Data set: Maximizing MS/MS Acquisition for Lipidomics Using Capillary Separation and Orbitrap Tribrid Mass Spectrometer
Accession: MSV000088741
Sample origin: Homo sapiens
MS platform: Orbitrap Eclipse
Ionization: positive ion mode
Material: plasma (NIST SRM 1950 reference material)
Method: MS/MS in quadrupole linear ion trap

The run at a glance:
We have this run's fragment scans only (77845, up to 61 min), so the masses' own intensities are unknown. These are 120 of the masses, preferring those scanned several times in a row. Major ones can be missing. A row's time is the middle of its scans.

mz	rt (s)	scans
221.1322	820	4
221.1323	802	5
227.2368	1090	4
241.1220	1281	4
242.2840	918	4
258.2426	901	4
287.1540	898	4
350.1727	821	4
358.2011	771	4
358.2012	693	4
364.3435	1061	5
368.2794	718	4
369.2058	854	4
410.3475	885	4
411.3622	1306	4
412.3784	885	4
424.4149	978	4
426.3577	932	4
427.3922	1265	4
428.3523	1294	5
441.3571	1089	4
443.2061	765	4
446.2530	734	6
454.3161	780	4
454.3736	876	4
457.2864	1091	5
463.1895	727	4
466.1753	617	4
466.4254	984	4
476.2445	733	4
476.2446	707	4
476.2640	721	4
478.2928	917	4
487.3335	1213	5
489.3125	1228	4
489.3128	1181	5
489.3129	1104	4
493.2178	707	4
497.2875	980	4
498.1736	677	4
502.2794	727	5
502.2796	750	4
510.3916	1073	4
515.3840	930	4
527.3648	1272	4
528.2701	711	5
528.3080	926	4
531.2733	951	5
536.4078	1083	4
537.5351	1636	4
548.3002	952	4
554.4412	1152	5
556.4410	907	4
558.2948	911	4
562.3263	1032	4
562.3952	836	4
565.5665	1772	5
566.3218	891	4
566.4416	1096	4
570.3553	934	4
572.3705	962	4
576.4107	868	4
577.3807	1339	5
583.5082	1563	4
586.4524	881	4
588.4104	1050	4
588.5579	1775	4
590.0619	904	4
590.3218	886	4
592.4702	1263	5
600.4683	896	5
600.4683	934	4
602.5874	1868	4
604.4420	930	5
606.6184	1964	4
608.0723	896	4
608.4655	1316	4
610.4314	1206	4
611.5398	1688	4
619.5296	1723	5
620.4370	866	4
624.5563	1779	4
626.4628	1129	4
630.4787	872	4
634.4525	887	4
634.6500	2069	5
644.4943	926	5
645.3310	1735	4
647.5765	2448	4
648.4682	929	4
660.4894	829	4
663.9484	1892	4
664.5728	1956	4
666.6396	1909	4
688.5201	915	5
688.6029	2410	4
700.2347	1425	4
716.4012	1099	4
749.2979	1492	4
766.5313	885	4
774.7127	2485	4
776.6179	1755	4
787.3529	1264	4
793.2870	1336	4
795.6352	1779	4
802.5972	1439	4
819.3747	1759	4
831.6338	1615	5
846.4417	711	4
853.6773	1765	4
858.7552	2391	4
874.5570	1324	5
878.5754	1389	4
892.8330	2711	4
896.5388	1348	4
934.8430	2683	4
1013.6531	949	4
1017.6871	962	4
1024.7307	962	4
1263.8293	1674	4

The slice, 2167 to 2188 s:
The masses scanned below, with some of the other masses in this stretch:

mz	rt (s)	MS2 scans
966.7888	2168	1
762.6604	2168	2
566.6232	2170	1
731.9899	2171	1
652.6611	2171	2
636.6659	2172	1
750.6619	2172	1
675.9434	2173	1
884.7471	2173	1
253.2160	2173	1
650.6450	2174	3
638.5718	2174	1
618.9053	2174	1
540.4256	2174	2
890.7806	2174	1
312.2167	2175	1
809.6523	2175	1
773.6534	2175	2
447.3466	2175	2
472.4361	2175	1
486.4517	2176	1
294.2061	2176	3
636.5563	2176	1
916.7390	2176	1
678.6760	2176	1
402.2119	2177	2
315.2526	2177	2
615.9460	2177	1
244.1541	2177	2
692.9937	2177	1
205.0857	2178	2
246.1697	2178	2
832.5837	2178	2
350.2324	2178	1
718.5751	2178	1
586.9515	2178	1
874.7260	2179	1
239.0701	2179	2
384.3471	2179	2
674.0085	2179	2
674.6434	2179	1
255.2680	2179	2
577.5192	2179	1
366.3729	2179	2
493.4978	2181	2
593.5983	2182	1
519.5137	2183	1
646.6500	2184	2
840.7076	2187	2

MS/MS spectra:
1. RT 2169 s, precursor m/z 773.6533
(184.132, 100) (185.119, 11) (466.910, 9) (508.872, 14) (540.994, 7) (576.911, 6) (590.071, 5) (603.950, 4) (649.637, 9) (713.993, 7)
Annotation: A weak lead: SM 39:1;O2, C44H89N2O6P, [M+H]+. (p = 0.57).
Assigned peaks: 184.132 C10H18NO2+

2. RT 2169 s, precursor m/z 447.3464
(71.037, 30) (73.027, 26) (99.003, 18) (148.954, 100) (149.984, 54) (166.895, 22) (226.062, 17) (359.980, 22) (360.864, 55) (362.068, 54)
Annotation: Tentative composition C28H47O4+. This scan alone may not settle the call. Some main peaks are unassigned, so the spectrum may be mixed.

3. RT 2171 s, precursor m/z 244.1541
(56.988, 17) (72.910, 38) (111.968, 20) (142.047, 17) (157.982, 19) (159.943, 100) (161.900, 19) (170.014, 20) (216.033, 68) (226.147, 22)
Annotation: Tentative composition C12H22NO4+. Some main peaks are unassigned, so the spectrum may be mixed.

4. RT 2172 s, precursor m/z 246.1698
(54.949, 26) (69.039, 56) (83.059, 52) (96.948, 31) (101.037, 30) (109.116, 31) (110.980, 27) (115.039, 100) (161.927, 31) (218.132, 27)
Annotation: Tentative composition C12H24NO4+.

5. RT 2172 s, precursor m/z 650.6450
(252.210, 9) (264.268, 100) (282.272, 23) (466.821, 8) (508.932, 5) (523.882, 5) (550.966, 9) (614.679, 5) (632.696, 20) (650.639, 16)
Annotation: Likely the lipid Cer 42:1;O2 (C42H83NO3, [M+H]+). (p = 0.74).
Assigned peaks: 264.268 C18H34N+; 650.639 C42H84NO3+ (precursor)

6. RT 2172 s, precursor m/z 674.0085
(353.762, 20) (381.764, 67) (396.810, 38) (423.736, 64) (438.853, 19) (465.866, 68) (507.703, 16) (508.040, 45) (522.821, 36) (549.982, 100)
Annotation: Reads as inorganic or metal-containing ion. (p = 0.65)

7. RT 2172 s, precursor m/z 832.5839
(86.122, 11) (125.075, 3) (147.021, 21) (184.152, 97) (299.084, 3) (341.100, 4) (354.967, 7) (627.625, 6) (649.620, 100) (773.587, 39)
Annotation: Tentative composition C46H84NNaO8P+. This scan alone may not settle the call.

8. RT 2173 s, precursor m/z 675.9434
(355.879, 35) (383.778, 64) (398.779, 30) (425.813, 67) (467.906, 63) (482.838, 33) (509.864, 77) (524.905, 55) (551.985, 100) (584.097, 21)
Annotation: Reads as inorganic or metal-containing ion. (p = 0.65)

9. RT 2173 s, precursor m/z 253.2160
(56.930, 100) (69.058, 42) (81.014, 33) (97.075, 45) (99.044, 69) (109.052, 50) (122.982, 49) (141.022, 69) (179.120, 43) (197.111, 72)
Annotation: Not annotated.

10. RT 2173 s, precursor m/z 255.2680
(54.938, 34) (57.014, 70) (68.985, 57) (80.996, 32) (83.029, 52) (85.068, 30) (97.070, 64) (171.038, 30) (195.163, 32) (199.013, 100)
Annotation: Unassigned.

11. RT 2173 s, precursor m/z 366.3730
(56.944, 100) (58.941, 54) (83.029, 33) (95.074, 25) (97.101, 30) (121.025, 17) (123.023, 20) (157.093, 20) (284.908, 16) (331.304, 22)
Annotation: Unknown.

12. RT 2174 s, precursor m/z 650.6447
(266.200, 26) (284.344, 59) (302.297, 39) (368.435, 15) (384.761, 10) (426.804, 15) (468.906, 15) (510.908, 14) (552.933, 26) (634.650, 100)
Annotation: Tentative composition C42H84NO3+. Some main peaks are unassigned, so the spectrum may be mixed.

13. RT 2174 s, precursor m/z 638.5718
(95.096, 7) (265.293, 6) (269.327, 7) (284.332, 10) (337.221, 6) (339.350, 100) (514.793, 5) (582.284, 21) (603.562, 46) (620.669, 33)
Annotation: Tentative composition C39H76NO5+.

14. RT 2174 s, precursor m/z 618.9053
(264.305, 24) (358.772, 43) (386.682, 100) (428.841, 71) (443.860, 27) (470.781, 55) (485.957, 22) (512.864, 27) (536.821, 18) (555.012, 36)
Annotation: Reads as inorganic or metal-containing ion. (p = 0.65)

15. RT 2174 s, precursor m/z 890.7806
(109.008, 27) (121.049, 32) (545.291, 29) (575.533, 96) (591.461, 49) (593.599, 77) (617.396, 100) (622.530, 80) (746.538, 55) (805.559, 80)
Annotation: Unassigned.

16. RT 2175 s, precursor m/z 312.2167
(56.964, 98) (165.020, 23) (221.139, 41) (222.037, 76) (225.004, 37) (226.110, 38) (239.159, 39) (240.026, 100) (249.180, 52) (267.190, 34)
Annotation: Tentative composition C17H30NO4+. Some main peaks are unassigned, so the spectrum may be mixed.

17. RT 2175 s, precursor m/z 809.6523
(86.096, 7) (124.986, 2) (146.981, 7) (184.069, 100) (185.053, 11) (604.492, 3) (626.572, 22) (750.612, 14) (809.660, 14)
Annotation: Tentative composition C47H90N2O6P+.

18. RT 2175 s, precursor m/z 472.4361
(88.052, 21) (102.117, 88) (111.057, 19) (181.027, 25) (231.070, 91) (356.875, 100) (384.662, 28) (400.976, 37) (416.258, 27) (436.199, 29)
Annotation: Tentative composition C28H58NO4+. Some main peaks are unassigned, so the spectrum may be mixed.

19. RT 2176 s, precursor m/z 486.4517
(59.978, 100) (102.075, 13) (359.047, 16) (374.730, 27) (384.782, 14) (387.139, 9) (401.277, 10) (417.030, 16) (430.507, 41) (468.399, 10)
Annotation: Tentative composition C29H60NO4+. Some main peaks are unassigned, so the spectrum may be mixed.

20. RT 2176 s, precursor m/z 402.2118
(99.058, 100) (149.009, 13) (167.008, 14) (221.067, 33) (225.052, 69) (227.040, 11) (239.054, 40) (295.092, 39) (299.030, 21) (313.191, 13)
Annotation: Reads as siloxane background ion. This scan alone may not settle the call. (p = 0.93)

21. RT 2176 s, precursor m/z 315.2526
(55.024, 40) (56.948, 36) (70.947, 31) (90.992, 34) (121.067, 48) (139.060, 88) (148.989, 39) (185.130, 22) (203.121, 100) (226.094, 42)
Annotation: Tentative composition C18H35O4+. This scan alone may not settle the call. Some main peaks are unassigned, so the spectrum may be mixed.

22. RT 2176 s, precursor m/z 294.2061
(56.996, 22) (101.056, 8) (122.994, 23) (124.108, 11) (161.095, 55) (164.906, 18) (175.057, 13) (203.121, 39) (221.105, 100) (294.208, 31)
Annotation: Tentative composition C17H28NO3+.

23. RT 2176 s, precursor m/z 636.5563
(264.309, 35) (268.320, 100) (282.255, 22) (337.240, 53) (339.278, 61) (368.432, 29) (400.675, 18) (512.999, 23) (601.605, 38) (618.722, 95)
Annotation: Tentative composition C39H74NO5+. This scan alone may not settle the call. Some main peaks are unassigned, so the spectrum may be mixed.

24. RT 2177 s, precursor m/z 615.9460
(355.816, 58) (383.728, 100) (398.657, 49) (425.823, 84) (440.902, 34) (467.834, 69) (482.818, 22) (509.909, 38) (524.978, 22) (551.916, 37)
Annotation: Reads as inorganic or metal-containing ion. (p = 0.65)

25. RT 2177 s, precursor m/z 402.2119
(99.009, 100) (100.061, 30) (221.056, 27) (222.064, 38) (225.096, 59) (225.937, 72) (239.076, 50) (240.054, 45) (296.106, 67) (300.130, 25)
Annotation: Reads as siloxane background ion. This scan alone may not settle the call. (p = 0.93)

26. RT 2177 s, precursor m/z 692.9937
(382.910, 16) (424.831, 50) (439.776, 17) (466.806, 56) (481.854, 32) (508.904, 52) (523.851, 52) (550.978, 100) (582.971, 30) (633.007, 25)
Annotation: Reads as inorganic or metal-containing ion. (p = 0.65)

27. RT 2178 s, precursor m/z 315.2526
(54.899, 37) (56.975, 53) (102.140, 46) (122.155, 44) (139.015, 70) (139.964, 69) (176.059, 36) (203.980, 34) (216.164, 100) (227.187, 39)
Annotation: The ion is C18H35O4+. This scan alone may not settle the call. Some main peaks are unassigned, so the spectrum may be mixed.

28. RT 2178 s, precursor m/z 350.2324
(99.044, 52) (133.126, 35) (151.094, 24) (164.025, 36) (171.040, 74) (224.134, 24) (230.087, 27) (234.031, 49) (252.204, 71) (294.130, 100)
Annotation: Tentative composition C20H32NO4+. Some main peaks are unassigned, so the spectrum may be mixed.

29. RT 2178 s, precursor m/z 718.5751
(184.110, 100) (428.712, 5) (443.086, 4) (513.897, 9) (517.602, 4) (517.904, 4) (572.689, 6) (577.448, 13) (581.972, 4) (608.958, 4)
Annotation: Tentative composition C40H81NO7P+. (p = 0.70).
Assigned peaks: 184.110 C6H19NO3P+

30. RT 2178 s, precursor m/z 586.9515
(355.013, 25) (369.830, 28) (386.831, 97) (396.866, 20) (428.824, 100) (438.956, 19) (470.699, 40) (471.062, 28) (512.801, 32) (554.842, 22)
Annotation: Reads as inorganic or metal-containing ion. (p = 0.65)

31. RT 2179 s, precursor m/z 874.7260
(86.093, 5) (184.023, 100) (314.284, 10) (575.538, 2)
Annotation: Tentative composition C50H101NO8P+. (p = 0.69).
Assigned peaks: 184.023 C7H6NO5+; 314.284 C22H36N+

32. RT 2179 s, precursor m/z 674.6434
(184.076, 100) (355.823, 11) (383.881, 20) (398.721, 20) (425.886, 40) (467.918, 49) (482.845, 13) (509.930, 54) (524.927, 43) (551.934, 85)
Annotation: Reads as inorganic or metal-containing ion. (p = 0.65)

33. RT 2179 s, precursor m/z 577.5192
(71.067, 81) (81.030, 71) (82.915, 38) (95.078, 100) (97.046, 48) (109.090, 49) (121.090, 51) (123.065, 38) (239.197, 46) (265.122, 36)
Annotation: No annotation.

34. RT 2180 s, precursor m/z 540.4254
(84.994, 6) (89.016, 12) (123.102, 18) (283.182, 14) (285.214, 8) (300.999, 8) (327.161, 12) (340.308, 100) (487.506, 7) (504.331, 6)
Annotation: Tentative composition C31H58NO6+. This scan alone may not settle the call.

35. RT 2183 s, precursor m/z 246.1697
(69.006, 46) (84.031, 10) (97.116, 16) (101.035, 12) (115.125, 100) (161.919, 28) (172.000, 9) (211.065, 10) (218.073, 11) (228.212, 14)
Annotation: Tentative composition C12H24NO4+. This scan alone may not settle the call. Some main peaks are unassigned, so the spectrum may be mixed.

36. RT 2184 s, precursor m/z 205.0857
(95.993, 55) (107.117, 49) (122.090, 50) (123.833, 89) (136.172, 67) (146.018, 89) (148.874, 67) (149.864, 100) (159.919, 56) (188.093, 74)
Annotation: Tentative composition C12H13O3+. This scan alone may not settle the call. Some main peaks are unassigned, so the spectrum may be mixed.

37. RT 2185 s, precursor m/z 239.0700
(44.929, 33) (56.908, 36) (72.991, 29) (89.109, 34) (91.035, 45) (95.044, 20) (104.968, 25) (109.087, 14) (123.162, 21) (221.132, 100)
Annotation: No annotation.

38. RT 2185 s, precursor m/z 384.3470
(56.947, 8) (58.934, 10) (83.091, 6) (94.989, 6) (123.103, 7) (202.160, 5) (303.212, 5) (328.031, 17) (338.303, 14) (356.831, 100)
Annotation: Tentative composition C23H46NO3+. Some main peaks are unassigned, so the spectrum may be mixed.

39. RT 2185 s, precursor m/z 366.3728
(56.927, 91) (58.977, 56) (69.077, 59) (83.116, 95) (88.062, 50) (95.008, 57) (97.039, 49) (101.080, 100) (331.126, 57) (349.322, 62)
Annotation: Unknown.

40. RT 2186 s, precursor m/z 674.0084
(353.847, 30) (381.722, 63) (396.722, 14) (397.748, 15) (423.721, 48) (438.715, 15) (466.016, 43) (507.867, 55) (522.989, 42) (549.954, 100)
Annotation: Reads as inorganic or metal-containing ion. (p = 0.65)

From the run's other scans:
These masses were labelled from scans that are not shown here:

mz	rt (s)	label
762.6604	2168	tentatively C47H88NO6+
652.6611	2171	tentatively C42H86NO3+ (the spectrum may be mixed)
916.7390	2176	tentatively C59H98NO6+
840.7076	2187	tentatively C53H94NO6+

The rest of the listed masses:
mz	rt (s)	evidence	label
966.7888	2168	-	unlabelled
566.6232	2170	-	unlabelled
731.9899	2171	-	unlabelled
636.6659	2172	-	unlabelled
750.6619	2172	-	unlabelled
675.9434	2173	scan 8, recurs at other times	probably an inorganic or metal-containing ion (perhaps background, or a peak's tail)
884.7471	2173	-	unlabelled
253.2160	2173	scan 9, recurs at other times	unlabelled (perhaps background, or a peak's tail)
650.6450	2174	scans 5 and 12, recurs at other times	likely Cer 42:1;O2, C42H83NO3 [M+H]+ (perhaps background, or a peak's tail)
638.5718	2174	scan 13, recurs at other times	tentatively C39H76NO5+ (perhaps background, or a peak's tail)
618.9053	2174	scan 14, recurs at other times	probably an inorganic or metal-containing ion (perhaps background, or a peak's tail)
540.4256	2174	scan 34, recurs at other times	tentatively C31H58NO6+ (perhaps background, or a peak's tail)
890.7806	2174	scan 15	unlabelled
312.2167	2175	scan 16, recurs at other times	tentatively C17H30NO4+ (the spectrum may be mixed) (perhaps background, or a peak's tail)
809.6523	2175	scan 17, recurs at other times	tentatively C47H90N2O6P+ (perhaps background, or a peak's tail)
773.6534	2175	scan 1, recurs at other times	tentatively SM 39:1;O2, C44H89N2O6P [M+H]+ (perhaps background, or a peak's tail)
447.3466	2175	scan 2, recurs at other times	tentatively C28H47O4+ (the spectrum may be mixed) (perhaps background, or a peak's tail)
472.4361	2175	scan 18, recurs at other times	tentatively C28H58NO4+ (the spectrum may be mixed) (perhaps background, or a peak's tail)
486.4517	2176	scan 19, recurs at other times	tentatively C29H60NO4+ (the spectrum may be mixed) (perhaps background, or a peak's tail)
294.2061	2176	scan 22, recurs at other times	tentatively C17H28NO3+ (perhaps background, or a peak's tail)
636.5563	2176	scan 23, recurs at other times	tentatively C39H74NO5+ (the spectrum may be mixed) (perhaps background, or a peak's tail)
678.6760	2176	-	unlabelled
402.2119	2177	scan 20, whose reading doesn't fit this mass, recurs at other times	unlabelled (perhaps background, or a peak's tail)
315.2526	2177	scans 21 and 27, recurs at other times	tentatively C18H35O4+ (the spectrum may be mixed) (perhaps background, or a peak's tail)
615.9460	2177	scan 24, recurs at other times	probably an inorganic or metal-containing ion (perhaps background, or a peak's tail)
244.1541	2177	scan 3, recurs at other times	tentatively C12H22NO4+ (the spectrum may be mixed) (perhaps background, or a peak's tail)
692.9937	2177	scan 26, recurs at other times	probably an inorganic or metal-containing ion (perhaps background, or a peak's tail)
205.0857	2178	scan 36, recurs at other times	tentatively C12H13O3+ (the spectrum may be mixed) (perhaps background, or a peak's tail)
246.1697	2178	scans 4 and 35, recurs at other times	tentatively C12H24NO4+ (perhaps background, or a peak's tail)
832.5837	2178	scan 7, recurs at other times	tentatively C46H84NNaO8P+ (perhaps background, or a peak's tail)
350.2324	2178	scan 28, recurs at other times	tentatively C20H32NO4+ (the spectrum may be mixed) (perhaps background, or a peak's tail)
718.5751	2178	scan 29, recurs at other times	tentatively C40H81NO7P+ (perhaps background, or a peak's tail)
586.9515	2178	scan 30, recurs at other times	probably an inorganic or metal-containing ion (perhaps background, or a peak's tail)
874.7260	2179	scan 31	tentatively C50H101NO8P+
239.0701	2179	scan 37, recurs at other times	unlabelled (perhaps background, or a peak's tail)
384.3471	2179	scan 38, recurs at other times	tentatively C23H46NO3+ (the spectrum may be mixed) (perhaps background, or a peak's tail)
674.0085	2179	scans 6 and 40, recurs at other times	probably an inorganic or metal-containing ion (perhaps background, or a peak's tail)
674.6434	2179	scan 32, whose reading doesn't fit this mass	unlabelled
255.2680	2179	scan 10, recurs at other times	unlabelled (perhaps background, or a peak's tail)
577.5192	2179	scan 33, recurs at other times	unlabelled (perhaps background, or a peak's tail)
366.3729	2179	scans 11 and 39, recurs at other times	unlabelled (perhaps background, or a peak's tail)
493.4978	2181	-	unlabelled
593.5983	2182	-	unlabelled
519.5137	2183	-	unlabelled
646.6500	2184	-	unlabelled